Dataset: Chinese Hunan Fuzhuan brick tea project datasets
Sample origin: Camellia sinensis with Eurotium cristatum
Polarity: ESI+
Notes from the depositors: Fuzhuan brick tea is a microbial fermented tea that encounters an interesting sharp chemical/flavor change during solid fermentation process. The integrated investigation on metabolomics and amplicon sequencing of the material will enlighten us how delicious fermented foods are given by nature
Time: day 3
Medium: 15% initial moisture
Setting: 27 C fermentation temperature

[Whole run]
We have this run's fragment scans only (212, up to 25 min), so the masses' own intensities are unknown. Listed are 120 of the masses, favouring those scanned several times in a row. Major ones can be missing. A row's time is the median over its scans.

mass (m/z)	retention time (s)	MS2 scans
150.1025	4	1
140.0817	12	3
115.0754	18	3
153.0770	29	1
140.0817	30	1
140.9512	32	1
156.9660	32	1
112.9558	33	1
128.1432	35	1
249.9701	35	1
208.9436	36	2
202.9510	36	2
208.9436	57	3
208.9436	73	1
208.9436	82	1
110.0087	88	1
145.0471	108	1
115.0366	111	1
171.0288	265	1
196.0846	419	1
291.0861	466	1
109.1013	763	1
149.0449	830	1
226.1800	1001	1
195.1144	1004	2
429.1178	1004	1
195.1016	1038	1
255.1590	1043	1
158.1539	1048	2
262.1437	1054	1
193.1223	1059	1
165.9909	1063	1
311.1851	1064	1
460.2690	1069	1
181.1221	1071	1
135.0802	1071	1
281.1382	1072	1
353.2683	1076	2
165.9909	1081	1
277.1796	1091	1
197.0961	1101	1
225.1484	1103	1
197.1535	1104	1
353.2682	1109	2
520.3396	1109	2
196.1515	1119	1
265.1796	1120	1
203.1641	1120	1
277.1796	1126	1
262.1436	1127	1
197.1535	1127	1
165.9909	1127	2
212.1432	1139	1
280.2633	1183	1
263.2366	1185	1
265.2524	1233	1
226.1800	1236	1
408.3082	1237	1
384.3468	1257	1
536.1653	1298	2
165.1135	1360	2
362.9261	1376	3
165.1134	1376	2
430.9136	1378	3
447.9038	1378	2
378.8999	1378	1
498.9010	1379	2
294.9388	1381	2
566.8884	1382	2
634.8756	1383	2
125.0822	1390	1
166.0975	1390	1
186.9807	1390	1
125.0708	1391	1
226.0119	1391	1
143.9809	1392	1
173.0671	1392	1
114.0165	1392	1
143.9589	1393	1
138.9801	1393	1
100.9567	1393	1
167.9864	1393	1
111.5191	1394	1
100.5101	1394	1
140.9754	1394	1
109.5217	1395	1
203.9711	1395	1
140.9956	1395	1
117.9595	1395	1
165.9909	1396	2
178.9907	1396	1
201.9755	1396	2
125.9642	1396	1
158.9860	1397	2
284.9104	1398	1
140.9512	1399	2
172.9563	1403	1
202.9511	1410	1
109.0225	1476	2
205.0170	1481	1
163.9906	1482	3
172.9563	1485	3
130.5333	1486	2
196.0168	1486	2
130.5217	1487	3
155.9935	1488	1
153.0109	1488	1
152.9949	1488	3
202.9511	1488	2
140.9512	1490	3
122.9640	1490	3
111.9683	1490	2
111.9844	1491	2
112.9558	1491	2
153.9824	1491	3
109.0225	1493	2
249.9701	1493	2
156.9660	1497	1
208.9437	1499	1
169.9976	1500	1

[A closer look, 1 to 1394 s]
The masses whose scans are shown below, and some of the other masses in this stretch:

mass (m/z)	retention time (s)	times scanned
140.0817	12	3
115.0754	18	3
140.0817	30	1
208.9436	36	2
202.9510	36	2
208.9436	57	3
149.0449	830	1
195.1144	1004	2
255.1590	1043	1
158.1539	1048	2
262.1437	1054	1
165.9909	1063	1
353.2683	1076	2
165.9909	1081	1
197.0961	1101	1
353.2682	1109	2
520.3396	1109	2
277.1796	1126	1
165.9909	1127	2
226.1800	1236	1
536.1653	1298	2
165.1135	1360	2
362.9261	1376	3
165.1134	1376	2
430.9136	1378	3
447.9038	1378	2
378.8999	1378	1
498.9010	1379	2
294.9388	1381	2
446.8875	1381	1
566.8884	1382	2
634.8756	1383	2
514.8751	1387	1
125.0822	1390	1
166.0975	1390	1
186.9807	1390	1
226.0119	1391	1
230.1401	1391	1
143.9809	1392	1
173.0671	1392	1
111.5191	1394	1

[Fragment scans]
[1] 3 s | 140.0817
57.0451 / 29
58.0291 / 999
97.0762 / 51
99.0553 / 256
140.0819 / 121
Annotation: Likely formula C6H9N3O ([M+H]+, ion C6H10N3O+). (p = 0.99).
Fragment ions:
- 140.0819: C6H10N3O+ (precursor)
- 99.0553: C4H7N2O+ (loss of C2H3N)
- 97.0762: C5H9N2+ (loss of HNCO)
- 58.0291: C2H4NO+ (loss of C4H6N2)
Candidates for C6H9N3O [M+H]+, with the chance of each:
- 23% 2-methoxy-4,6-dimethyl-1,3,5-triazine, COc1nc(C)nc(C)n1
- 77% none of these

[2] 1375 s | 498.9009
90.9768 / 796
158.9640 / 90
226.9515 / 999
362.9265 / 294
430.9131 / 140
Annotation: Likely salt cluster ion. (p = 0.80)

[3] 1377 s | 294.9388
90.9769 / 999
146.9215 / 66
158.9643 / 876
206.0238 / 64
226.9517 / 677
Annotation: Likely salt cluster ion. (p = 0.97)

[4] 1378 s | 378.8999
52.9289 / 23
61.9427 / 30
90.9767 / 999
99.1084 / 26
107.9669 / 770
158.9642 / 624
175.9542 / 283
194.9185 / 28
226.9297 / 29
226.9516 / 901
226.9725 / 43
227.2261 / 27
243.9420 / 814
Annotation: Likely inorganic or metal-containing ion. (p = 0.80)

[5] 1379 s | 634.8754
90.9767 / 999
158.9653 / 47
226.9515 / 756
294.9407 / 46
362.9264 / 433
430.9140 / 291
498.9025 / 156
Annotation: Likely salt cluster ion. (p = 0.80)

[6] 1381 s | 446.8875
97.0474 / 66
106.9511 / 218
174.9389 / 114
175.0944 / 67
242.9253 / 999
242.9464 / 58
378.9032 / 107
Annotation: Likely inorganic or metal-containing ion. (p = 0.80)

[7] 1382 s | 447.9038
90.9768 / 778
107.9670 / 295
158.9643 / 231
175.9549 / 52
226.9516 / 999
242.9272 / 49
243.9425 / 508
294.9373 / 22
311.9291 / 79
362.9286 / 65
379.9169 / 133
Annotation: Likely inorganic or metal-containing ion. (p = 0.80)

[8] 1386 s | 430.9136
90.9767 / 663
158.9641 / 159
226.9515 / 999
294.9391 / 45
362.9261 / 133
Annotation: Likely salt cluster ion. (p = 0.80)

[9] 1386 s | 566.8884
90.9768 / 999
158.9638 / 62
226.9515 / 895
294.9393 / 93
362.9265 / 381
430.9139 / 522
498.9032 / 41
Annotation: Likely salt cluster ion. (p = 0.80)

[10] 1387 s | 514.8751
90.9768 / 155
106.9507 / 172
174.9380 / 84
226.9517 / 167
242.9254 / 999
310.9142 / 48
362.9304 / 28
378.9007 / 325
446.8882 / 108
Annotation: Likely inorganic or metal-containing ion. (p = 0.80)

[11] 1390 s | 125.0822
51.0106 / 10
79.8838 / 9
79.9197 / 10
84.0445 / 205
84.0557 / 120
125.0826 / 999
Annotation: Ion formula probably C5H9N4+.

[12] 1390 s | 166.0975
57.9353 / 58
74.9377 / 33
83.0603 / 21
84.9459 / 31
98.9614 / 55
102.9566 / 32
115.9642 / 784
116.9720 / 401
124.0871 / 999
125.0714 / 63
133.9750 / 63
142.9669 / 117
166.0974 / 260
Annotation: The ion is C8H12N3O+. This scan alone may not settle the call. Some main peaks are unassigned, so the spectrum may be mixed.

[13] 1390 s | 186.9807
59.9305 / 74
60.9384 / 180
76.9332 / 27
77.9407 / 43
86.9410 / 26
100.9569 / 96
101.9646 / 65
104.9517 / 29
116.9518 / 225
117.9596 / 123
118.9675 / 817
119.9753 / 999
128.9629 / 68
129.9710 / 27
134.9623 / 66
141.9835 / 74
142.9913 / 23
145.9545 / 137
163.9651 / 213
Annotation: Likely inorganic or metal-containing ion. (p = 0.80)

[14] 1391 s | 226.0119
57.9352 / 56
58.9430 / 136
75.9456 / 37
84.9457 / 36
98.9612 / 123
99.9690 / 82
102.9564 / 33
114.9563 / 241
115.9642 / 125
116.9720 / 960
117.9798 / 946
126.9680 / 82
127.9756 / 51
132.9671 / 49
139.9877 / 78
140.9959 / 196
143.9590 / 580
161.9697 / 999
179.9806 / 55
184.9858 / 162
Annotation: Likely inorganic or metal-containing ion. (p = 0.80)

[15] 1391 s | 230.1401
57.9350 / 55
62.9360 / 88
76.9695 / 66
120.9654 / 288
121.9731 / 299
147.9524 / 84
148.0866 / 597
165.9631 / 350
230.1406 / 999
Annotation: The ion is C12H16N5+. This scan alone may not settle the call.

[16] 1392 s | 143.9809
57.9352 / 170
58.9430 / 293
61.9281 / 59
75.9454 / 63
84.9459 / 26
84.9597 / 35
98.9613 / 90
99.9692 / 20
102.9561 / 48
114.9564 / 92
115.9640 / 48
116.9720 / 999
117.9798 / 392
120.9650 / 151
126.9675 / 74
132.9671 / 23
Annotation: Likely inorganic or metal-containing ion. (p = 0.80)

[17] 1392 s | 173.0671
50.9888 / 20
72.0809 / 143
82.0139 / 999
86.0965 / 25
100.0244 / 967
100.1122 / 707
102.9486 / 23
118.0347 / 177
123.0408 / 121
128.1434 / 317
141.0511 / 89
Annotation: Unassigned.

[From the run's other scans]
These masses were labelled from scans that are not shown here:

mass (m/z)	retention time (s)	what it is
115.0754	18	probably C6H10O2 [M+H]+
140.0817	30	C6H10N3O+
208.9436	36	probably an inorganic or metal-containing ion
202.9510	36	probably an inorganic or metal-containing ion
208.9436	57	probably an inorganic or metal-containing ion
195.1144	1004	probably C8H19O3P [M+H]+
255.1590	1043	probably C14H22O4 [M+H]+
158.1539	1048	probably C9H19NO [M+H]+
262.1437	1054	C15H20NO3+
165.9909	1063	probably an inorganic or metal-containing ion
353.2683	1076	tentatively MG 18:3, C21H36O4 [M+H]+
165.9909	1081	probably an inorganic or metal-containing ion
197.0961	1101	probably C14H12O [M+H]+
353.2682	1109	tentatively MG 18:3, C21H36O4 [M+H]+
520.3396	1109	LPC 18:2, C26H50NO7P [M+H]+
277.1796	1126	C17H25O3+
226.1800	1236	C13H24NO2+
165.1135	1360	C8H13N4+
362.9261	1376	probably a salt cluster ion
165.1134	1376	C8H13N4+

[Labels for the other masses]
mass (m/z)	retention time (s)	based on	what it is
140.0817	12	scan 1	probably C6H9N3O [M+H]+
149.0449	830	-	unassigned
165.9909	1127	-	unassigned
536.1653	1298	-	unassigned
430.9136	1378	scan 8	probably a salt cluster ion
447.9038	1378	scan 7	probably an inorganic or metal-containing ion
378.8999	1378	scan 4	probably an inorganic or metal-containing ion
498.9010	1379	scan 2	probably a salt cluster ion
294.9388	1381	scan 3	probably a salt cluster ion
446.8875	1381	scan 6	probably an inorganic or metal-containing ion
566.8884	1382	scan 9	probably a salt cluster ion
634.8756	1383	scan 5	probably a salt cluster ion
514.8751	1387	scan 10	probably an inorganic or metal-containing ion
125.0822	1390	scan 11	tentatively C5H9N4+
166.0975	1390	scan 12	probably C8H12N3O+ (the spectrum may be mixed)
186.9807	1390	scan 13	probably an inorganic or metal-containing ion
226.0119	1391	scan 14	probably an inorganic or metal-containing ion
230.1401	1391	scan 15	probably C12H16N5+
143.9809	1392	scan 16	probably an inorganic or metal-containing ion
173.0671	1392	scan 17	unassigned
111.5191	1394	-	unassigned